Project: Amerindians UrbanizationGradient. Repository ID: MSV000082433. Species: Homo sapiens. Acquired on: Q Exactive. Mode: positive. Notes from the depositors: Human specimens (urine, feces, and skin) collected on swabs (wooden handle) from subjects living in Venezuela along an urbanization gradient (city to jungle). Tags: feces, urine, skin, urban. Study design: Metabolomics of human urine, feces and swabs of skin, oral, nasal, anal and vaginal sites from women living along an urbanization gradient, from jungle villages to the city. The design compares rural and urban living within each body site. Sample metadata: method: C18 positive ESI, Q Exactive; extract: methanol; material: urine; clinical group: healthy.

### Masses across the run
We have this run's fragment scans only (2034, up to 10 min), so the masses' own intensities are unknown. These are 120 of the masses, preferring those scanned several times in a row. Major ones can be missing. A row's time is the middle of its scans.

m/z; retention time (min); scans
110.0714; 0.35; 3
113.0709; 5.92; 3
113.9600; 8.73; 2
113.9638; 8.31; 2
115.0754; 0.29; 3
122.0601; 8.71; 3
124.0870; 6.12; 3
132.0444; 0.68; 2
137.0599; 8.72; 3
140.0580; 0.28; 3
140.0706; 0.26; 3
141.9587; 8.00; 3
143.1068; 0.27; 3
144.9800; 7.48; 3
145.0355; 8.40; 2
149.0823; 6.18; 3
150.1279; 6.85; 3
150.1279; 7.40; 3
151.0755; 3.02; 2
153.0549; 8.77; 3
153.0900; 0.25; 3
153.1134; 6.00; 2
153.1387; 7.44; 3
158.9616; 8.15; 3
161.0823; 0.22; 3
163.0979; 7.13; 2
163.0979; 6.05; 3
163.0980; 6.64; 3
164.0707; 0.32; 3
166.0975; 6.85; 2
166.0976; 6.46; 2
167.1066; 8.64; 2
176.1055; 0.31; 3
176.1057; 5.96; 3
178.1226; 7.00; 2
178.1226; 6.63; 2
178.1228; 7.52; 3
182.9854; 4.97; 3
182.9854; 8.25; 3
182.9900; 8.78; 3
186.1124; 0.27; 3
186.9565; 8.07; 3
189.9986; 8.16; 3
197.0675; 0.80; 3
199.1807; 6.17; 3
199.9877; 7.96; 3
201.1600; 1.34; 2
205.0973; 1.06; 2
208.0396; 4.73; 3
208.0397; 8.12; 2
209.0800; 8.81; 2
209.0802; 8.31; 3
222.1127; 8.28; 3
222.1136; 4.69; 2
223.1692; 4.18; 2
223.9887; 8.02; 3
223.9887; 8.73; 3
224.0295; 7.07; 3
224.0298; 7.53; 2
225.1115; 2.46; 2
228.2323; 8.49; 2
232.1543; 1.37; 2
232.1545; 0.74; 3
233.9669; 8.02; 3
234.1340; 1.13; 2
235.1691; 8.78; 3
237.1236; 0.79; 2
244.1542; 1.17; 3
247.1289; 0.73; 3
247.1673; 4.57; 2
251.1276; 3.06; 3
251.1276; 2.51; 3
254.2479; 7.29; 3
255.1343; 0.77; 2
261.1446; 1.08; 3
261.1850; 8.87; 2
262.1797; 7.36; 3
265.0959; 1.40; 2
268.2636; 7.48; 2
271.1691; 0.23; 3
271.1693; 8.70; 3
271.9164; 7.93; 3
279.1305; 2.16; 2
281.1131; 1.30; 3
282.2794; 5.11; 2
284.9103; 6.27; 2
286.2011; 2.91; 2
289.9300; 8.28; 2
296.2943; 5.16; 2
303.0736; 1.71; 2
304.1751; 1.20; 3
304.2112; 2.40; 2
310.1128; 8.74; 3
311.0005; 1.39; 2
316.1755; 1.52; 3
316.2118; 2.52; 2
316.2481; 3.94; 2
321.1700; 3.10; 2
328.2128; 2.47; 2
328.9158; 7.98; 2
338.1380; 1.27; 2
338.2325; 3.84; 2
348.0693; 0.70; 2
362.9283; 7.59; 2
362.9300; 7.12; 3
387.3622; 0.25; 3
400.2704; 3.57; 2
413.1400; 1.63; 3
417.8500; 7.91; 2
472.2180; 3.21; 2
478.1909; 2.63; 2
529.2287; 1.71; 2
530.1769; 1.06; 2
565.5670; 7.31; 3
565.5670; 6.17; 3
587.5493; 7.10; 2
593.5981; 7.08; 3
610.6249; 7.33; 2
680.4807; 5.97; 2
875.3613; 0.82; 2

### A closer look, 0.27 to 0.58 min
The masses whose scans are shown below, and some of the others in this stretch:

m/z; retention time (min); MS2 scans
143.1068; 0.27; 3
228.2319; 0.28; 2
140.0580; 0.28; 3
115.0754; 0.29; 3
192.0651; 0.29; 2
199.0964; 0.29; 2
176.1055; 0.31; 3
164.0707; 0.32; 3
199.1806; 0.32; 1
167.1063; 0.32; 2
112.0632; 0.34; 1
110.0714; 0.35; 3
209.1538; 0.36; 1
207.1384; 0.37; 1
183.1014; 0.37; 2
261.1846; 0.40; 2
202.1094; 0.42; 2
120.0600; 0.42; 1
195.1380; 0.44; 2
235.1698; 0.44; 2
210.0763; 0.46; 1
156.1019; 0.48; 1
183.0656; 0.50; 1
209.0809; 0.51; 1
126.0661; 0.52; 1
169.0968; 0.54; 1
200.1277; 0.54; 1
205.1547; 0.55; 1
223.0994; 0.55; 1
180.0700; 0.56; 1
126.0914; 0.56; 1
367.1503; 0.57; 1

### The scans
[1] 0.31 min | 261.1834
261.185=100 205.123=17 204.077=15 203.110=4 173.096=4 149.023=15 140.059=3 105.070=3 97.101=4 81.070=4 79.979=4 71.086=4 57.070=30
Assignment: Tentative composition C17H25O2+. A better scan would help confirm this.
Annotated peaks:
  57.070 = C4H9+
  71.086 = C5H11+ (C12H14O2 lost)
  81.070 = C6H9+ (C11H16O2 lost)
  97.101 = C7H13+ (C10H12O2 lost)
  105.070 = C8H9+ (C9H16O2 lost)
  173.096 = C12H13O+ (C5H12O lost)
  205.123 = C13H17O2+ (C4H8 lost)
  261.185 = precursor

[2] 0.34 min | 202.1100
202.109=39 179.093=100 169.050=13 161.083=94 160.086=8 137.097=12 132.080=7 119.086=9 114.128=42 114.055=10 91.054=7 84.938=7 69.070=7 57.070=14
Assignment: Tentative composition C10H12N5+. Much of the strong signal is not assigned to this ion.

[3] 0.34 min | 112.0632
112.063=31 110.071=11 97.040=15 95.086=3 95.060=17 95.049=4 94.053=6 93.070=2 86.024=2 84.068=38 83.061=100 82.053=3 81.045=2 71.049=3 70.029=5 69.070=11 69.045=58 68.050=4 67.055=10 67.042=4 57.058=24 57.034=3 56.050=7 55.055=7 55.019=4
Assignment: Neutral losses: CO to 84.068. Small ions: 97.040 C4H5N2O+, 95.060 C5H7N2+, 83.061 C4H7N2+, 69.045 C3H5N2+, 67.055 C5H7+, 56.050 C3H6N+, 55.055 C4H7+.

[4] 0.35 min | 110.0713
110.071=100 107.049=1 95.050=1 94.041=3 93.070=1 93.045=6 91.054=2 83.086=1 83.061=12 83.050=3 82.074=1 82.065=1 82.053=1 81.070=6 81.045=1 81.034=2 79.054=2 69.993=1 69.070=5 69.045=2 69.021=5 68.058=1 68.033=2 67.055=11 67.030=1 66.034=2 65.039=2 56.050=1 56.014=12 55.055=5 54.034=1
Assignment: Ion C5H8N3+, likely [M+H]+ of C5H7N3; structure open.

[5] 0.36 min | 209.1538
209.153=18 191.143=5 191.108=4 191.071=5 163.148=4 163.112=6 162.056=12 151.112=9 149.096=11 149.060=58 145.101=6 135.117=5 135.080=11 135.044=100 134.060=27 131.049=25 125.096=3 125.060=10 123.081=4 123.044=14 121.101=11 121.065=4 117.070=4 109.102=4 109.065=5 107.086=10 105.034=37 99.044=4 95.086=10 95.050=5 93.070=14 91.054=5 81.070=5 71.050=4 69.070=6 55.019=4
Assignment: The ion is C13H21O2+. A better scan would help confirm this. Much of the strong signal is not assigned to this ion.

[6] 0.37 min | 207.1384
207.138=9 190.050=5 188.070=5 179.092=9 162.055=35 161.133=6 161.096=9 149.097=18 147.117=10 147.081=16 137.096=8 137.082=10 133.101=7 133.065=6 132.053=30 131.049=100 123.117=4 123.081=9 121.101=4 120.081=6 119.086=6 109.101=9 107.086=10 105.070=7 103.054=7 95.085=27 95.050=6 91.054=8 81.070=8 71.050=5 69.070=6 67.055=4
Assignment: The ion is C13H19O2+. Much of the strong signal is not assigned to this ion.

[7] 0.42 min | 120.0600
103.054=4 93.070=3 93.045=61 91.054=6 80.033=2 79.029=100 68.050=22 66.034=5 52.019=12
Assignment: No annotation.

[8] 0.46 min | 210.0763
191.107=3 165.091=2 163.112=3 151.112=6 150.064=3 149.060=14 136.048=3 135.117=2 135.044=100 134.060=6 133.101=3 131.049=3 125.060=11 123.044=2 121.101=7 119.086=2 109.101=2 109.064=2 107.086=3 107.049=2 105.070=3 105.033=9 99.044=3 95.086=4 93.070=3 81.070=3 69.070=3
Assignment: The ion is C10H12NO4+.
Annotated peaks:
  105.033 = C7H5O+ (C3H7NO3 lost)
  125.060 = C7H9O2+ (C3H3NO2 lost)
  134.060 = C8H8NO+ (C2H4O3 lost)
  135.044 = C8H7O2+ (C2H5NO2 lost)
  149.060 = C9H9O2+ (CH3NO2 lost)

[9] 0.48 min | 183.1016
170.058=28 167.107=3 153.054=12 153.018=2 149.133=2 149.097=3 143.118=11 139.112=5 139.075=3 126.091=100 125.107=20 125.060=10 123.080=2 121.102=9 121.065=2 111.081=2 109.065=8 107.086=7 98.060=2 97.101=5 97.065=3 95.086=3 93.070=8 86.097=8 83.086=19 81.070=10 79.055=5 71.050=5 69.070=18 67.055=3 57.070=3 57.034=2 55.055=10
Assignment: Tentative composition C10H15O3+. A better scan would help confirm this. Much of the strong signal is not assigned to this ion.

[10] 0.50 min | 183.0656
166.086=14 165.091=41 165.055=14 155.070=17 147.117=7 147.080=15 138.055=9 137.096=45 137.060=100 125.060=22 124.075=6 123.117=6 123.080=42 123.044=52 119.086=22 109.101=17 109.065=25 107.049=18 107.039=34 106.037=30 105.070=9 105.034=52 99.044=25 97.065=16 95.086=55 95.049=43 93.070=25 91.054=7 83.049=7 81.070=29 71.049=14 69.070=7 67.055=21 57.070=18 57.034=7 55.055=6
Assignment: Ion C9H11O4+, likely [M+H]+ of C9H10O4; structure open.
Annotated peaks:
  55.055 = C4H7+ (C5H4O4 lost)
  57.034 = C3H5O+ (C6H6O3 lost)
  67.055 = C5H7+ (C4H4O4 lost)
  69.070 = C5H9+ (C4H2O4 lost)
  71.049 = C4H7O+ (C5H4O3 lost)
  81.070 = C6H9+ (C3H2O4 lost)
  83.049 = C5H7O+ (C4H4O3 lost)
  91.054 = C7H7+ (C2H4O4 lost)
  93.070 = C7H9+ (C2H2O4 lost)
  95.049 = C6H7O+ (C3H4O3 lost)
  95.086 = C7H11+ (C2O4 lost)
  97.065 = C6H9O+ (C3H2O3 lost)
  99.044 = C5H7O2+ (C4H4O2 lost)
  105.034 = C7H5O+ (C2H6O3 lost)
  105.070 = C8H9+ (CH2O4 lost)
  107.049 = C7H7O+ (C2H4O3 lost)
  109.065 = C7H9O+ (C2H2O3 lost)
  123.044 = C7H7O2+ (C2H4O2 lost)
  125.060 = C7H9O2+ (C2H2O2 lost)
  137.060 = C8H9O2+ (CH2O2 lost)
  155.070 = C8H11O3+ (CO lost)
  165.055 = C9H9O3+ (H2O lost)
Candidates for C9H10O4 [M+H]+, with the chance of each:
  Hydroxyphenyllactic acid, O=C(O)C(O)Cc1ccc(O)cc1 (0.11)
  other (0.89)

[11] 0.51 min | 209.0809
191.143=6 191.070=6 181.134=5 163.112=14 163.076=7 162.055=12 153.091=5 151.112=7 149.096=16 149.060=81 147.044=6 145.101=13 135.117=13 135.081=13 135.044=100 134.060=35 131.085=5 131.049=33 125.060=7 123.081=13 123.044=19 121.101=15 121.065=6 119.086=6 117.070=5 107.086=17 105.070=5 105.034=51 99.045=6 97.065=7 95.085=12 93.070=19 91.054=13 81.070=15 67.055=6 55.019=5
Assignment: The ion is C11H13O4+.
Annotated peaks:
  55.019 = C3H3O+ (C8H10O3 lost)
  67.055 = C5H7+ (C6H6O4 lost)
  81.070 = C6H9+ (C5H4O4 lost)
  91.054 = C7H7+ (C4H6O4 lost)
  93.070 = C7H9+ (C4H4O4 lost)
  95.085 = C7H11+ (C4H2O4 lost)
  97.065 = C6H9O+ (C5H4O3 lost)
  99.045 = C5H7O2+ (C6H6O2 lost)
  105.034 = C7H5O+ (C4H8O3 lost)
  105.070 = C8H9+ (C3H4O4 lost)
  107.086 = C8H11+ (C3H2O4 lost)
  117.070 = C9H9+ (C2H4O4 lost)
  119.086 = C9H11+ (C2H2O4 lost)
  121.065 = C8H9O+ (C3H4O3 lost)
  121.101 = C9H13+ (C2O4 lost)
  123.044 = C7H7O2+ (C4H6O2 lost)
  123.081 = C8H11O+ (C3H2O3 lost)
  125.060 = C7H9O2+ (C4H4O2 lost)
  131.049 = C9H7O+ (C2H6O3 lost)
  131.085 = C10H11+ (CH2O4 lost)
  135.044 = C8H7O2+ (C3H6O2 lost)
  135.081 = C9H11O+ (C2H2O3 lost)
  147.044 = C9H7O2+ (C2H6O2 lost)
  149.060 = C9H9O2+ (C2H4O2 lost)
  153.091 = C9H13O2+ (C2O2 lost)
  163.076 = C10H11O2+ (CH2O2 lost)
  191.070 = C11H11O3+ (H2O lost)

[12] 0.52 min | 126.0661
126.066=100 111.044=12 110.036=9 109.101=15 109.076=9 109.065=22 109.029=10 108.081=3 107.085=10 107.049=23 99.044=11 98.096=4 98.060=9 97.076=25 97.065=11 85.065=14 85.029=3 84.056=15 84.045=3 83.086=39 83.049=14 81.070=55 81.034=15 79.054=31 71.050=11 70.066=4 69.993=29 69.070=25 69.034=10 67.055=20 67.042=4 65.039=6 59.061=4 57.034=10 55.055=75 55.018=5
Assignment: The ion is C5H8N3O+. A better scan would help confirm this.

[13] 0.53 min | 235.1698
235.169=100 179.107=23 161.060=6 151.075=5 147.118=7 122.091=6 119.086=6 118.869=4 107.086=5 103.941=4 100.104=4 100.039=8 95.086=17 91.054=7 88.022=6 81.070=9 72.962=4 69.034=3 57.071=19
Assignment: The ion is C15H23O2+.
Annotated peaks:
  57.071 = C4H9+ (C11H14O2 lost)
  69.034 = C4H5O+ (C11H18O lost)
  81.070 = C6H9+ (C9H14O2 lost)
  91.054 = C7H7+ (C8H16O2 lost)
  95.086 = C7H11+ (C8H12O2 lost)
  107.086 = C8H11+ (C7H12O2 lost)
  119.086 = C9H11+ (C6H12O2 lost)
  147.118 = C11H15+ (C4H8O2 lost)
  151.075 = C9H11O2+ (C6H12 lost)
  179.107 = C11H15O2+ (C4H8 lost)
  235.169 = precursor
Candidates, with the chance of each:
  3,5-Ditert-butyl-4-hydroxybenzaldehyde, CC(C)(C)c1cc(C=O)cc(C(C)(C)C)c1O as [M+H]+ (0.09)
  Germacra-310(14)-dien-911-diol-4-carbaldehyde, C=C1CCC=C(C=O)CCC(C(C)(C)O)CC1O as [M+H-H2O]+ (0.04)
  other (0.87)

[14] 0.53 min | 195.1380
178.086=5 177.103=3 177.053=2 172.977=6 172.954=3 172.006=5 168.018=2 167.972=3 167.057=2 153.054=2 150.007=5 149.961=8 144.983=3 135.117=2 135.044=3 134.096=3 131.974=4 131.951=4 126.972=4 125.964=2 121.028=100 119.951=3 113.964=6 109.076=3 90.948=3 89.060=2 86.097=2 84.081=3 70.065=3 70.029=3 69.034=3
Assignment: Ion C12H19O2+, likely [M+H]+ of C12H18O2; structure open. Much of the strong signal is not assigned to this ion.

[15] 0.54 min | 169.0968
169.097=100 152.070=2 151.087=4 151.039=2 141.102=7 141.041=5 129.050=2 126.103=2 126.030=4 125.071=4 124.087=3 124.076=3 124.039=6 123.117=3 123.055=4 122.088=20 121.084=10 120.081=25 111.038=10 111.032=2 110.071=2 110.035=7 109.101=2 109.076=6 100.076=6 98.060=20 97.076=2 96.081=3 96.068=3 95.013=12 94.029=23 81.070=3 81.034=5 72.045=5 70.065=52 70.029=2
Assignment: Ion C8H13N2O2+, likely [M+H]+ of C8H12N2O2; structure open.
Annotated peaks:
  70.065 = C4H8N+ (C4H5NO2 lost)
  72.045 = C3H6NO+ (C5H7NO lost)
  81.034 = C5H5O+ (C3H8N2O lost)
  81.070 = C6H9+ (C2H4N2O2 lost)
  94.029 = C5H4NO+ (C3H9NO lost)
  95.013 = C5H3O2+ (C3H10N2 lost)
  96.081 = C6H10N+ (C2H3NO2 lost)
  98.060 = C5H8NO+ (C3H5NO lost)
  100.076 = C5H10NO+ (C3H3NO lost)
  109.076 = C6H9N2+ (C2H4O2 lost)
  123.055 = C6H7N2O+ (C2H6O lost)
  124.039 = C6H6NO2+ (C2H7N lost)
  124.076 = C7H10NO+ (CH3NO lost)
  125.071 = C6H9N2O+ (C2H4O lost)
  141.102 = C7H13N2O+ (CO lost)
  151.087 = C8H11N2O+ (H2O lost)
  152.070 = C8H10NO2+ (NH3 lost)
  169.097 = precursor
Candidates for C8H12N2O2 [M+H]+, with the chance of each:
  N-(3-aminopropyl)furan-2-carboxamide, NCCCNC(=O)c1ccco1 (0.44)
  Cyclo(-Ala-Pro), CC1N=C(O)C2CCCN2C1=O (0.15)
  other (0.41)

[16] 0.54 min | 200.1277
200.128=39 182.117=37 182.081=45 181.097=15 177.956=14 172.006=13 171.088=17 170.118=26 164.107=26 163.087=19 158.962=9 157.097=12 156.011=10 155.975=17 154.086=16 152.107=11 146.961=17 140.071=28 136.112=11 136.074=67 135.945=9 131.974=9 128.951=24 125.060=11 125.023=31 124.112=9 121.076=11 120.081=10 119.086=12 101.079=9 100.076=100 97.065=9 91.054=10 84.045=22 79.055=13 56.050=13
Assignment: Tentative composition C10H18NO3+.
Annotated peaks:
  56.050 = C3H6N+ (C7H12O3 lost)
  79.055 = C6H7+ (C4H11NO3 lost)
  84.045 = C4H6NO+ (C6H12O2 lost)
  91.054 = C7H7+
  97.065 = C6H9O+ (C4H9NO2 lost)
  100.076 = C5H10NO+ (C5H8O2 lost)
  119.086 = C9H11+
  120.081 = C8H10N+
  124.112 = C8H14N+ (C2H4O3 lost)
  125.060 = C7H9O2+ (C3H9NO lost)
  136.112 = C9H14N+ (CH2O2 + H2O lost)
  140.071 = C7H10NO2+ (C3H8O lost)
  152.107 = C9H14NO+ (CH4O2 lost)
  154.086 = C8H12NO2+ (C2H6O lost)
  164.107 = C10H14NO+ (2 H2O lost)
  170.118 = C9H16NO2+ (CH2O lost)
  182.117 = C10H16NO2+ (H2O lost)
  200.128 = precursor

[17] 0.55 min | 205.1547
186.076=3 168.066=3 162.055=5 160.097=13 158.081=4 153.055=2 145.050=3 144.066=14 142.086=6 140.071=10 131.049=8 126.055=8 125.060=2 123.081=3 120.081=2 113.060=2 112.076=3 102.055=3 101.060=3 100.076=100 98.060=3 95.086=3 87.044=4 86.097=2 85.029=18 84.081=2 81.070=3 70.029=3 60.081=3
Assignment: Ion C9H21N2O3+, likely [M+NH4]+ of C9H17NO3; structure open.
Annotated peaks:
  85.029 = C4H5O2+
  100.076 = C5H10NO+ (C4H11NO2 lost)
  142.086 = C7H12NO2+
  160.097 = C7H14NO3+ (C2H7N lost)

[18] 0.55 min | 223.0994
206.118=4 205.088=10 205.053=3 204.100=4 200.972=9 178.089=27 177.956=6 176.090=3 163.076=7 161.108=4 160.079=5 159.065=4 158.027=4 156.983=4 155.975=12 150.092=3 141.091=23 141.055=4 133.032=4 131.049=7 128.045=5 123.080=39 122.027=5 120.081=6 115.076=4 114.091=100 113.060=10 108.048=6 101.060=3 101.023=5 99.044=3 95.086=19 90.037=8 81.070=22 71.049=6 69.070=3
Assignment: The ion is C9H19O4S+. A better scan would help confirm this. Much of the strong signal is not assigned to this ion.

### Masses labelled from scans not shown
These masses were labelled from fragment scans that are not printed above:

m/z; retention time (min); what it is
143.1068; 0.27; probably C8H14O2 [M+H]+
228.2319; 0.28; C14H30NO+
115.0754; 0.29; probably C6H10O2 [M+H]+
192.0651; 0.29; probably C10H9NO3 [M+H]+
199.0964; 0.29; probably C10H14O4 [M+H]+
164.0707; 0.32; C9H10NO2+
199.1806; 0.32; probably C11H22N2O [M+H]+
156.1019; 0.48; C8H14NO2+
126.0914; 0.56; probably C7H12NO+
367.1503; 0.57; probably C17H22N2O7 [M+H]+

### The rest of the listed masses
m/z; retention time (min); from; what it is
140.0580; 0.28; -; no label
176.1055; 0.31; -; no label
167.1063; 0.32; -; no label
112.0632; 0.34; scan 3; no label
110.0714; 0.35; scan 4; probably C5H7N3 [M+H]+
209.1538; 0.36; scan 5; probably C13H21O2+ (the spectrum may be mixed)
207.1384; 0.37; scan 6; probably C13H19O2+ (the spectrum may be mixed)
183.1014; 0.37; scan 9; tentatively C10H15O3+ (the spectrum may be mixed)
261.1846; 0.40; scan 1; tentatively C17H25O2+
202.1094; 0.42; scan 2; tentatively C10H12N5+ (the spectrum may be mixed)
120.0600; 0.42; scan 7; no label
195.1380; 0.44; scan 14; probably C12H18O2 [M+H]+ (the spectrum may be mixed)
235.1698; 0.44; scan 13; C15H23O2+
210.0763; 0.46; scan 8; C10H12NO4+
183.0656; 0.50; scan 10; probably C9H10O4 [M+H]+
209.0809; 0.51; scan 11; C11H13O4+
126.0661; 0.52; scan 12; probably C5H8N3O+
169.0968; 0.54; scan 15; probably C8H12N2O2 [M+H]+
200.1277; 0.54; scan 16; tentatively C10H18NO3+
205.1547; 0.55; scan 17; probably C9H17NO3 [M+NH4]+
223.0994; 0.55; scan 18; probably C9H19O4S+ (the spectrum may be mixed)
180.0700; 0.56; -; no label